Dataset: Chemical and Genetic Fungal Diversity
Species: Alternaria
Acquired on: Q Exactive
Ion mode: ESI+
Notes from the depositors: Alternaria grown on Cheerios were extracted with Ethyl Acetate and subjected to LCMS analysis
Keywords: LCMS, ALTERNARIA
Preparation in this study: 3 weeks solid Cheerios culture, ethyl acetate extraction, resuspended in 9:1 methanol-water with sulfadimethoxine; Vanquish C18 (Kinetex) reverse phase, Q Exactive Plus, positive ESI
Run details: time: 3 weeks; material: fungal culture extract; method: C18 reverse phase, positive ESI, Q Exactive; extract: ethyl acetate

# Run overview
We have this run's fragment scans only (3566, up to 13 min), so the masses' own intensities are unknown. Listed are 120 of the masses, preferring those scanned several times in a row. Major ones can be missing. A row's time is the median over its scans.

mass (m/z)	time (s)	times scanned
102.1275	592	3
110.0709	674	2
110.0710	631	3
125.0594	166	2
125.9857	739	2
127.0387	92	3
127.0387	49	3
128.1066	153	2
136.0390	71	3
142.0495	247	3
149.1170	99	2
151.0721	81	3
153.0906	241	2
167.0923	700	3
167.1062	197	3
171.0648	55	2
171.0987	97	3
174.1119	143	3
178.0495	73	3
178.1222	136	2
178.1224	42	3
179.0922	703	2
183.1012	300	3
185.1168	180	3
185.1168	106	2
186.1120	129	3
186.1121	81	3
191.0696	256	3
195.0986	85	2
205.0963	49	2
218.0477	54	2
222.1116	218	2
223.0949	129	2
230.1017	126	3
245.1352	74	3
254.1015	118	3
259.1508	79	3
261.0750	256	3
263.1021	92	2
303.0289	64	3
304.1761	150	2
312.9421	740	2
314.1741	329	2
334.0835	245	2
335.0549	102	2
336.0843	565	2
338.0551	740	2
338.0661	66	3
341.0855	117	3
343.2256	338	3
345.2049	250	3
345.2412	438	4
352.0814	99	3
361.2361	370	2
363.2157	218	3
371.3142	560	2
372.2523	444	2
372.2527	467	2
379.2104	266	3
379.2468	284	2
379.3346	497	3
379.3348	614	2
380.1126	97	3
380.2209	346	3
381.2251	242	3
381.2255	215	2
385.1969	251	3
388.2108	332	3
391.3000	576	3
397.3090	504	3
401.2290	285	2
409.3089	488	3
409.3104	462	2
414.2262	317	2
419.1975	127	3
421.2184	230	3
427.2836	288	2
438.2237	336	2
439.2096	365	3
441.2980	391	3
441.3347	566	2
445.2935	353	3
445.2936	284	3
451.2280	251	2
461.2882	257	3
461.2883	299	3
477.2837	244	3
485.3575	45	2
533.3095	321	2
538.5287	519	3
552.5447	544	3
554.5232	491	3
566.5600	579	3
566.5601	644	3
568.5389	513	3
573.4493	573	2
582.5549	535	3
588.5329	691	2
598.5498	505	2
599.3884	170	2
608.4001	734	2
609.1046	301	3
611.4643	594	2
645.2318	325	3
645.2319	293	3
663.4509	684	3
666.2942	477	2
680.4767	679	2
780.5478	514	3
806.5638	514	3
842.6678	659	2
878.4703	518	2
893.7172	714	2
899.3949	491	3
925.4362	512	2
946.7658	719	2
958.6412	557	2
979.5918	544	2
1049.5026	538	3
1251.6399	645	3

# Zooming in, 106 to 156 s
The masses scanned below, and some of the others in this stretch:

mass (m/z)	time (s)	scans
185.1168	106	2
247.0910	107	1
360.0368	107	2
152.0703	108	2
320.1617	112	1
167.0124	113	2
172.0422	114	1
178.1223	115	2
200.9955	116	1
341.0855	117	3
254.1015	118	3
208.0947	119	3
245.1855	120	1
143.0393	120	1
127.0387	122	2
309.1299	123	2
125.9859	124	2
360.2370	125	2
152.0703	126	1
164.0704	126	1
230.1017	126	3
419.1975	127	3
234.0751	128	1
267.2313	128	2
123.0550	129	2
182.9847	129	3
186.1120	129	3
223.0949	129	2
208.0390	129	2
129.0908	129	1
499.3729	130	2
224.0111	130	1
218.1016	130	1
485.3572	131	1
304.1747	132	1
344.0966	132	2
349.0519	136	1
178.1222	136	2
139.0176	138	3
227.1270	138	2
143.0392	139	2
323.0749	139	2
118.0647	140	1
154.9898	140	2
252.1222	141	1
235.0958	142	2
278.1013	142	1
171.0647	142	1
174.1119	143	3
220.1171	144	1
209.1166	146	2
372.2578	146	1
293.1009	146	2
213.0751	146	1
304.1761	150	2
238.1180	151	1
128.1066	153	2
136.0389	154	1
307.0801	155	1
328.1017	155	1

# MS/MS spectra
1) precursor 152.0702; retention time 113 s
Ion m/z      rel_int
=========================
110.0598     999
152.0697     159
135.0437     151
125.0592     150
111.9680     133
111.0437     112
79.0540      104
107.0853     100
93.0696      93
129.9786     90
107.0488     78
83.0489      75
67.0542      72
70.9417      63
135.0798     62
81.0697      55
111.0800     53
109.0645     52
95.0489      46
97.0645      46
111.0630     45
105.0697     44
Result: C8H10NO2+; most likely C8H9NO2 as [M+H]+. No structure assigned.
Structure candidates for C8H9NO2 [M+H]+, most likely first:
- Acetaminophen, CC(=O)Nc1ccc(O)cc1 (0.25)
- 3-Acetamidophenol, CC(=O)Nc1cccc(O)c1 (0.05)
- not listed (0.70)
Peaks:
- 152.0697 C8H10NO2+ (precursor)
- 135.0437 C8H7O2+ loss of NH3
- 125.0592 C7H9O2+ loss of HCN
- 111.0437 C6H7O2+ loss of C2H3N
- 110.0598 C6H8NO+ loss of C2H2O
- 109.0645 C7H9O+ loss of HNCO
- 107.0488 C7H7O+ loss of CH3NO
- 97.0645 C6H9O+ loss of C2HNO
- 95.0489 C6H7O+ loss of C2H3NO
- 93.0696 C7H9+ loss of CHNO2
- 83.0489 C5H7O+ loss of C3H3NO
- 81.0697 C6H9+ loss of C2HNO2
- 79.0540 C6H7+ loss of C2H3NO2
- 67.0542 C5H7+ loss of C3H3NO2

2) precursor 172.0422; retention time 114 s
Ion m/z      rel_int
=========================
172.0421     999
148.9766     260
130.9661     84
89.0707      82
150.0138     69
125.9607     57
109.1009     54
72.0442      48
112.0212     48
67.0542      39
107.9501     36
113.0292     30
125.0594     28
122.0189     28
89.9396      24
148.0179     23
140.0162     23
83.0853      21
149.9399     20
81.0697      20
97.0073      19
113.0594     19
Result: Mass differences fit C2H4O2 to 112.0212. Small ions: 125.0594 C7H9O2+, 113.0594 C6H9O2+, 81.0697 C6H9+, 72.0442 C3H6NO+, 67.0542 C5H7+. No confident formula. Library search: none.

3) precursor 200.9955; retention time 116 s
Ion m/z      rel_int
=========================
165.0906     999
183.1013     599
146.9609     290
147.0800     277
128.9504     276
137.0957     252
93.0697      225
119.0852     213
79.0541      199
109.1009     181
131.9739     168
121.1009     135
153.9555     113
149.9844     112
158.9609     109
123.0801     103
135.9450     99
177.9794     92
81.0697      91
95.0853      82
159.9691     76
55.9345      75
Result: Likely iron adduct ion: FeC5H9N2O3+. A better scan would help confirm this.

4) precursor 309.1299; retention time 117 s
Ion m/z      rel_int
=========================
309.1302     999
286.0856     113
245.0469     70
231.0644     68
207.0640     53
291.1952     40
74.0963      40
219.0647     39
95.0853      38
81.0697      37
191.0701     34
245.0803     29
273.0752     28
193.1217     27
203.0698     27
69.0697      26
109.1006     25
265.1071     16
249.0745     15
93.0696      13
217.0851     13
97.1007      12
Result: The ion is C14H22NaO6+. A better scan would help confirm this.

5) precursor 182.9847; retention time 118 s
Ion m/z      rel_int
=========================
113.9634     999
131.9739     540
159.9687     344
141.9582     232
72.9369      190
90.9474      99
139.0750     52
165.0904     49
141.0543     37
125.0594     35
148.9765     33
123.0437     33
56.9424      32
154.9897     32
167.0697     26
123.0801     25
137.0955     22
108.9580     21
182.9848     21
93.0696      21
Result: Reads as inorganic or metal-containing ion.

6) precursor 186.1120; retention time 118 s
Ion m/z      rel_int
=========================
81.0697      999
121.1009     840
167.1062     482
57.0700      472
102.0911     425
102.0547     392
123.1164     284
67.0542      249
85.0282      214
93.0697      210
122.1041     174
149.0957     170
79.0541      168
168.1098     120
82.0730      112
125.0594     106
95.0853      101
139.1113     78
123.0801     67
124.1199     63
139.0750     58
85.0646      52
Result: C9H16NO3+; most likely C9H15NO3 as [M+H]+. No structure assigned. A better scan would help confirm this.
Structure candidates for C9H15NO3 [M+H]+, most likely first:
- CC(=O)CC(=O)NC(=O)CC(C)C (in silico) (0.06)
- 2-methyl-N-(3-oxobutanoyl)butanamide, CCC(C)C(=O)NC(=O)CC(C)=O (0.05)
- N-(3-oxobutanoyl)pentanamide, CCCCC(=O)NC(=O)CC(C)=O (0.04)
- not listed (0.85)
Peaks:
- 139.0750 C8H11O2+ loss of CH5NO
- 125.0594 C7H9O2+ loss of C2H7NO
- 123.0801 C8H11O+ loss of CH5NO2
- 102.0911 C5H12NO+ loss of C4H4O2
- 102.0547 C4H8NO2+ loss of C5H8O
- 95.0853 C7H11+ loss of C2H5NO3
- 93.0697 C7H9+ loss of C2H7NO3
- 85.0646 C5H9O+
- 85.0282 C4H5O2+
- 81.0697 C6H9+
- 79.0541 C6H7+
- 67.0542 C5H7+
- 57.0700 C4H9+

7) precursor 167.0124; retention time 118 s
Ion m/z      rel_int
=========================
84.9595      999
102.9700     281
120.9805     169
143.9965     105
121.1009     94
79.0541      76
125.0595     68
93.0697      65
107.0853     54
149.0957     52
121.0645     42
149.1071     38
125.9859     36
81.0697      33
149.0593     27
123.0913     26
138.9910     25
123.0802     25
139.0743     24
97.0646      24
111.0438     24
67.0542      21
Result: Reads as inorganic or metal-containing ion.

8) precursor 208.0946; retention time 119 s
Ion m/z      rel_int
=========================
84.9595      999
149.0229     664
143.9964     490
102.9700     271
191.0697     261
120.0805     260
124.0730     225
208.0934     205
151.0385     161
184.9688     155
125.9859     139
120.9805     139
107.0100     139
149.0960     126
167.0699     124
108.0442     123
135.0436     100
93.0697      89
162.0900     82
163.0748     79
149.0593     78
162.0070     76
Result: Tentative composition C9H15NNaO3+. This ion alone may not settle the call. Much of the strong signal is not assigned to this ion.

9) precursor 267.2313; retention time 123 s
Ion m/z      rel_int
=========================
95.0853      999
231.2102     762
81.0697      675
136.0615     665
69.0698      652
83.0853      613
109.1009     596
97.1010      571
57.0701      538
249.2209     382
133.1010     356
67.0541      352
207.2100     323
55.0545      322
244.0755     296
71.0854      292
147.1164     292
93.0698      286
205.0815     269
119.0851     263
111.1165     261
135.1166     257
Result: The ion is C17H31O2+.
Peaks:
- 249.2209 C17H29O+ loss of H2O
- 231.2102 C17H27+ loss of 2 H2O
- 207.2100 C15H27+ loss of C2H4O2
- 135.1166 C10H15+
- 133.1010 C10H13+
- 119.0851 C9H11+
- 111.1165 C8H15+
- 109.1009 C8H13+
- 97.1010 C7H13+
- 95.0853 C7H11+
- 93.0698 C7H9+
- 83.0853 C6H11+
- 81.0697 C6H9+
- 71.0854 C5H11+
- 69.0698 C5H9+
- 67.0541 C5H7+
- 57.0701 C4H9+
- 55.0545 C4H7+

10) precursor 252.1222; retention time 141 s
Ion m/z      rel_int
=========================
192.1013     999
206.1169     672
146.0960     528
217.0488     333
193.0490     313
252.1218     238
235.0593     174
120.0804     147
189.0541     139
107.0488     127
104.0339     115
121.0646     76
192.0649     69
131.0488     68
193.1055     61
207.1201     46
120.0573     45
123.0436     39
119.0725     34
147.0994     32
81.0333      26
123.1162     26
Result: C13H18NO4+; most likely C13H17NO4 as [M+H]+. No structure assigned. Class: Carboxylic acids and derivatives.
Peaks:
- 252.1218 C13H18NO4+ (precursor)
- 206.1169 C12H16NO2+ loss of CH2O2
- 193.0490 C10H9O4+ loss of C3H9N
- 192.1013 C11H14NO2+ loss of C2H4O2
- 192.0649 C10H10NO3+ loss of C3H8O
- 189.0541 C11H9O3+
- 146.0960 C10H12N+
- 131.0488 C9H7O+
- 121.0646 C8H9O+
- 120.0804 C8H10N+
- 107.0488 C7H7O+
- 104.0339 C3H6NO3+

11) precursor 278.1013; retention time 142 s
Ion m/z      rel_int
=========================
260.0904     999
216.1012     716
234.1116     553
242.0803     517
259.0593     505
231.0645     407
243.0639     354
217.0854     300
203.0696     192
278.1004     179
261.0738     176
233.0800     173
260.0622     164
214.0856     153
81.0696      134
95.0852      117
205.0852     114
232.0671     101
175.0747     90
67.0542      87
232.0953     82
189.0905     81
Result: The ion is C14H16NO5+.
Peaks:
- 278.1004 C14H16NO5+ (precursor)
- 260.0904 C14H14NO4+ loss of H2O
- 243.0639 C14H11O4+ loss of H2O + NH3
- 242.0803 C14H12NO3+ loss of 2 H2O
- 234.1116 C13H16NO3+ loss of CO2
- 233.0800 C13H13O4+ loss of CH3NO
- 232.0953 C13H14NO3+ loss of CH2O2
- 231.0645 C13H11O4+ loss of CH5NO
- 217.0854 C13H13O3+ loss of CH3NO2
- 216.1012 C13H14NO2+ loss of CH2O3
- 214.0856 C13H12NO2+ loss of CH2O2 + H2O
- 205.0852 C12H13O3+ loss of C2H3NO2
- 203.0696 C12H11O3+ loss of C2H5NO2
- 189.0905 C12H13O2+ loss of C2H3NO3
- 175.0747 C11H11O2+
- 95.0852 C7H11+
- 81.0696 C6H9+
- 67.0542 C5H7+

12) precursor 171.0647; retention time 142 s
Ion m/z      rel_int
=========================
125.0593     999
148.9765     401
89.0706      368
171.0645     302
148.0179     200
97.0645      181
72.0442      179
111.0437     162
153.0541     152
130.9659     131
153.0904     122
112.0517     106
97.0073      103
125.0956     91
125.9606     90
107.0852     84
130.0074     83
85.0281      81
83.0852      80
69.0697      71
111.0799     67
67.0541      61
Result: C8H11O4+; most likely C8H10O4 as [M+H]+. No structure assigned.
Structure candidates for C8H10O4 [M+H]+, most likely first:
- Penicillic acid, C=C(C)C(=O)C(=CC(=O)O)OC (0.15)
- 5-hydroxy-4-methoxy-5-prop-1-en-2-ylfuran-2-one, C=C(C)C1(O)OC(=O)C=C1OC (0.06)
- not listed (0.79)
Peaks:
- 171.0645 C8H11O4+ (precursor)
- 153.0541 C8H9O3+ loss of H2O
- 125.0593 C7H9O2+ loss of CH2O2
- 111.0437 C6H7O2+ loss of C2H4O2
- 97.0645 C6H9O+ loss of C2H2O3
- 85.0281 C4H5O2+ loss of C4H6O2
- 83.0852 C6H11+ loss of C2O4
- 69.0697 C5H9+
- 67.0541 C5H7+

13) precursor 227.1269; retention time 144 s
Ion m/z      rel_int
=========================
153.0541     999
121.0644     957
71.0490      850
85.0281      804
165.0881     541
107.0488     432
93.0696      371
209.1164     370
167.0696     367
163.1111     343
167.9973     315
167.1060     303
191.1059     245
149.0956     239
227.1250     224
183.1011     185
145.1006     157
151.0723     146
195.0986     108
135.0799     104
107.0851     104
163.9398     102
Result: The ion is C12H19O4+.
Peaks:
- 227.1250 C12H19O4+ (precursor)
- 209.1164 C12H17O3+ loss of H2O
- 191.1059 C12H15O2+ loss of 2 H2O
- 183.1011 C10H15O3+ loss of C2H4O
- 167.1060 C10H15O2+ loss of C2H4O2
- 167.0696 C9H11O3+ loss of C3H8O
- 163.1111 C11H15O+ loss of CH2O2 + H2O
- 153.0541 C8H9O3+ loss of C4H10O
- 149.0956 C10H13O+ loss of C2H6O3
- 145.1006 C11H13+
- 135.0799 C9H11O+ loss of C3H8O3
- 121.0644 C8H9O+
- 107.0851 C8H11+
- 107.0488 C7H7O+
- 93.0696 C7H9+
- 85.0281 C4H5O2+
- 71.0490 C4H7O+

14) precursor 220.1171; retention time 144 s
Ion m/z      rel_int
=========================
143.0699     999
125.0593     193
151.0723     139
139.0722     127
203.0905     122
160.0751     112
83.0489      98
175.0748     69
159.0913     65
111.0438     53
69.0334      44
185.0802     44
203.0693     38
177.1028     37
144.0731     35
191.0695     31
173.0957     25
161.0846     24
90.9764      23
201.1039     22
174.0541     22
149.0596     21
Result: C9H18NO5+; most likely C9H14O5 as [M+NH4]+. No structure assigned.
Peaks:
- 203.0905 C9H15O5+ loss of NH3
- 185.0802 C9H13O4+ loss of H2O + NH3
- 143.0699 C7H11O3+ loss of C2H7NO2
- 125.0593 C7H9O2+
- 111.0438 C6H7O2+
- 83.0489 C5H7O+
- 69.0334 C4H5O+

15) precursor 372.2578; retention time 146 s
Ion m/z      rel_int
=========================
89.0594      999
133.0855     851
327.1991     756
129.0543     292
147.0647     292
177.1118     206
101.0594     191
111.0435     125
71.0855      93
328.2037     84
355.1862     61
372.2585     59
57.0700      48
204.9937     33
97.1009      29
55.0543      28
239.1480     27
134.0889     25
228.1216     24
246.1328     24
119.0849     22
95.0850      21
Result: C16H38NO8+; most likely C16H34O8 as [M+NH4]+. No structure assigned. Class: Organooxygen compounds. A better scan would help confirm this.
Structure candidates for C16H34O8 [M+NH4]+, most likely first:
- CCOCCOCCOCCOCCOCCOCCOCCO (0.16)
- not listed (0.84)
Peaks:
- 372.2585 C16H38NO8+ (precursor)
- 177.1118 C8H17O4+
- 147.0647 C6H11O4+
- 133.0855 C6H13O3+
- 129.0543 C6H9O3+
- 111.0435 C6H7O2+
- 101.0594 C5H9O2+
- 89.0594 C4H9O2+
- 71.0855 C5H11+
- 57.0700 C4H9+

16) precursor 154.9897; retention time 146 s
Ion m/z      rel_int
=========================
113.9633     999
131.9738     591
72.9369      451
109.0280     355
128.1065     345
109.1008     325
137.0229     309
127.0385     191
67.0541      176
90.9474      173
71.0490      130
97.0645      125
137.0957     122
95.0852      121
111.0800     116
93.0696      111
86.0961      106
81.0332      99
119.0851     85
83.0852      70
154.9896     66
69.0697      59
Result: Likely iron adduct ion: FeC4H7N2O+.

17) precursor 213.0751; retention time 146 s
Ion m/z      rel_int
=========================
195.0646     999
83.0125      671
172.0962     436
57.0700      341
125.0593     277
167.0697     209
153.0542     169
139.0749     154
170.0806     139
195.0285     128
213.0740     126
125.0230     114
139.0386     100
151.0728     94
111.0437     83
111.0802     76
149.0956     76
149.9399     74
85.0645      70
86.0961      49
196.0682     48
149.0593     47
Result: C10H13O5+; most likely C10H12O5 as [M+H]+. No structure assigned. Class: Pyrans.
Peaks:
- 213.0740 C10H13O5+ (precursor)
- 195.0646 C10H11O4+ loss of H2O
- 167.0697 C9H11O3+ loss of CH2O2
- 153.0542 C8H9O3+ loss of C2H4O2
- 149.0593 C9H9O2+ loss of CH2O2 + H2O
- 139.0749 C8H11O2+ loss of C2H2O3
- 139.0386 C7H7O3+ loss of C3H6O2
- 125.0593 C7H9O2+ loss of C3H4O3
- 125.0230 C6H5O3+ loss of C4H8O2
- 111.0802 C7H11O+
- 111.0437 C6H7O2+
- 85.0645 C5H9O+
- 83.0125 C4H3O2+
- 57.0700 C4H9+

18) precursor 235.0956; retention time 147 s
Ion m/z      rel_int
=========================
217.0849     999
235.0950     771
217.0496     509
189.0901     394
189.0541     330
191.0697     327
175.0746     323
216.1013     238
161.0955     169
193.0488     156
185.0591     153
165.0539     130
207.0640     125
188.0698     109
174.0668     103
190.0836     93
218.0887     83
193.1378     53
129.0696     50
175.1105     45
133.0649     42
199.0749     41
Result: C13H15O4+; most likely C13H14O4 as [M+H]+. No structure assigned.
Peaks:
- 235.0950 C13H15O4+ (precursor)
- 217.0849 C13H13O3+ loss of H2O
- 207.0640 C11H11O4+ loss of C2H4
- 199.0749 C13H11O2+ loss of 2 H2O
- 193.0488 C10H9O4+ loss of C3H6
- 191.0697 C11H11O3+ loss of C2H4O
- 189.0901 C12H13O2+ loss of CH2O2
- 189.0541 C11H9O3+ loss of C2H6O
- 185.0591 C12H9O2+
- 175.0746 C11H11O2+ loss of C2H4O2
- 174.0668 C11H10O2+•
- 165.0539 C9H9O3+ loss of C4H6O
- 161.0955 C11H13O+ loss of C2H2O3
- 133.0649 C9H9O+
- 129.0696 C10H9+

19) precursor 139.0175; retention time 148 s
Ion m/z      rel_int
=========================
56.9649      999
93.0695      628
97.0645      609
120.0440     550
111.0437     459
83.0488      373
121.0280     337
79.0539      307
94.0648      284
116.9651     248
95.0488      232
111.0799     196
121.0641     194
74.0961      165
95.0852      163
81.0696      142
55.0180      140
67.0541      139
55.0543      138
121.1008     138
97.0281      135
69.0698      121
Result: Small ions: 55.0543 C4H7+. No confident formula. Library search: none.

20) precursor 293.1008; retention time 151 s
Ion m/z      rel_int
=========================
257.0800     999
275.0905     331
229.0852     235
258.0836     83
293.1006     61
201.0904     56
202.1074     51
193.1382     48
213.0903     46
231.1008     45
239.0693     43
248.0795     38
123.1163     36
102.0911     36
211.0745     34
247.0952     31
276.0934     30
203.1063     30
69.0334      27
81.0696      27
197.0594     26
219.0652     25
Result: C15H16O6, [M+H]+: Altenuene or an isomer (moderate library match). COc1cc(O)c2c(c1)C1=CC(O)C(O)CC1(C)OC2=O. Class: Benzopyrans.
Peaks:
- 293.1006 C15H17O6+ (precursor)
- 275.0905 C15H15O5+ loss of H2O
- 257.0800 C15H13O4+ loss of 2 H2O
- 247.0952 C14H15O4+ loss of CH2O2
- 239.0693 C15H11O3+ loss of 3 H2O
- 231.1008 C14H15O3+ loss of CH2O3
- 229.0852 C14H13O3+ loss of CH2O2 + H2O
- 213.0903 C14H13O2+ loss of CH4O4
- 203.1063 C13H15O2+ loss of C2H2O4
- 69.0334 C4H5O+

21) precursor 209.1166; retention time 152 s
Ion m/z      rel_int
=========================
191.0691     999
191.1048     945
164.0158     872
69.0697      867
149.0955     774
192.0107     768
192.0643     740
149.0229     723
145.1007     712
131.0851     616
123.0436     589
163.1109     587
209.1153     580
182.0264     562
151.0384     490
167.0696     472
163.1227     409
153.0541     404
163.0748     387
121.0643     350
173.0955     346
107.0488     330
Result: Mass differences fit C3H6 to 167.0696, CH2O2 to 163.1109, C2H4O2 to 149.0955, CH2O2 + H2O to 145.1007. Small ions: 163.1227 C10H15N2+, 153.0541 C8H9O3+, 149.0955 C10H13O+, 145.1007 C11H13+, 131.0851 C10H11+, 123.0436 C7H7O2+, 121.0643 C8H9O+, 107.0488 C7H7O+, 69.0697 C5H9+. No confident formula. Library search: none.

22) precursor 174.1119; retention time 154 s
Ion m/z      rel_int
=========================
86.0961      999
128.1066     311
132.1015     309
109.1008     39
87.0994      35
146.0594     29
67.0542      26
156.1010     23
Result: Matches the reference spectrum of N-acetyl-l-leucine. Formula C8H15NO3, ion [M+H]+, structure CC(=O)NC(CC(C)C)C(=O)O. Ambiguous: N-Acetyl-D-allo-isoleucine (CCC(C)C(NC(C)=O)C(=O)O) fits too. Compound class: Organic acids and derivatives / Carboxylic acids and derivatives.
Peaks:
- 156.1010 C8H14NO2+ loss of H2O
- 132.1015 C6H14NO2+ loss of C2H2O
- 128.1066 C7H14NO+ loss of CH2O2
- 86.0961 C5H12N+ loss of C3H4O3

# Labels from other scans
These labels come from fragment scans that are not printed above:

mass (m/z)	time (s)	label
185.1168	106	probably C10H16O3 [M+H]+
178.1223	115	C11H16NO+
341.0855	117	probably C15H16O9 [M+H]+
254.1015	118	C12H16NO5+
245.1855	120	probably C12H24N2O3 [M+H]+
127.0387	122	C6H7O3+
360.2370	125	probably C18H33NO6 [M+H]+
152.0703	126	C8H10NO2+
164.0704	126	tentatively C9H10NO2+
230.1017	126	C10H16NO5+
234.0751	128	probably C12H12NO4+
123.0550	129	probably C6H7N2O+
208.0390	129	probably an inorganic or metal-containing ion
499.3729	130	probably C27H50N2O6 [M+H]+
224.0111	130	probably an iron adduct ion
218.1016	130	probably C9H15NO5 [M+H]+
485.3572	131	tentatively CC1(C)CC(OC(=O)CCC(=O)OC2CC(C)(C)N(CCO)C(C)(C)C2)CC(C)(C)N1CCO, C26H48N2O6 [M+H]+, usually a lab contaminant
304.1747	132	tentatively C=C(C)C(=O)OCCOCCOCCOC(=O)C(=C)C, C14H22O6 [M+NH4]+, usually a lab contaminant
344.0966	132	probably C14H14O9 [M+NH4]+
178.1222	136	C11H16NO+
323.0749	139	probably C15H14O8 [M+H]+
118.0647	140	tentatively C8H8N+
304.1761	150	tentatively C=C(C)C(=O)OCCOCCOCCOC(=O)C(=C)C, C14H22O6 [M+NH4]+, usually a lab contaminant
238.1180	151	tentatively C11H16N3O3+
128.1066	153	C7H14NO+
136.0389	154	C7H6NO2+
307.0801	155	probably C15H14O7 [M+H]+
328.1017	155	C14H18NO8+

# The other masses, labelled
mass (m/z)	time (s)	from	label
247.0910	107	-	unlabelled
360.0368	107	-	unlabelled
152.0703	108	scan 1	probably C8H9NO2 [M+H]+
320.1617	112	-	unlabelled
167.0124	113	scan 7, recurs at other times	probably an inorganic or metal-containing ion (perhaps background, or a peak's tail)
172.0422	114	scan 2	unlabelled
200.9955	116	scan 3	probably an iron adduct ion
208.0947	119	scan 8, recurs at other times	tentatively C9H15NNaO3+ (the spectrum may be mixed) (perhaps background, or a peak's tail)
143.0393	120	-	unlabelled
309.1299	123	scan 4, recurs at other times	probably C14H22NaO6+ (perhaps background, or a peak's tail)
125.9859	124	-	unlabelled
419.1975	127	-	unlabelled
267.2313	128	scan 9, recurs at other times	C17H31O2+ (perhaps background, or a peak's tail)
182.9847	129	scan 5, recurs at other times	probably an inorganic or metal-containing ion (perhaps background, or a peak's tail)
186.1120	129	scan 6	probably C9H15NO3 [M+H]+
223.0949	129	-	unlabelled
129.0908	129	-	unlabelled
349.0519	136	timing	probably [M+Na]+ of the molecule that gives 344.0966 (C14H14O9)
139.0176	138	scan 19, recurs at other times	unlabelled (perhaps background, or a peak's tail)
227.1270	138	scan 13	C12H19O4+
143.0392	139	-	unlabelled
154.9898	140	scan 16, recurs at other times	probably an iron adduct ion (perhaps background, or a peak's tail)
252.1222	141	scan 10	probably C13H17NO4 [M+H]+
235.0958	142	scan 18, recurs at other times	probably C13H14O4 [M+H]+ (perhaps background, or a peak's tail)
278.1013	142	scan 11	C14H16NO5+
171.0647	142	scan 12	probably C8H10O4 [M+H]+
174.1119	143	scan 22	putatively N-acetyl-l-leucine or an isomer, C8H15NO3 [M+H]+
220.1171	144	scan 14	probably C9H14O5 [M+NH4]+
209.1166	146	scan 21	unlabelled
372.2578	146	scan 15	probably C16H34O8 [M+NH4]+
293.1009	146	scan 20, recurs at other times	tentatively Altenuene or an isomer, C15H16O6 [M+H]+ (perhaps background, or a peak's tail)
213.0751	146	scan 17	probably C10H12O5 [M+H]+

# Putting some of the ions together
- At 132 s, 2 masses probably come from one molecule, C14H14O9: 344.0966 [M+NH4]+ and 349.0519 [M+Na]+.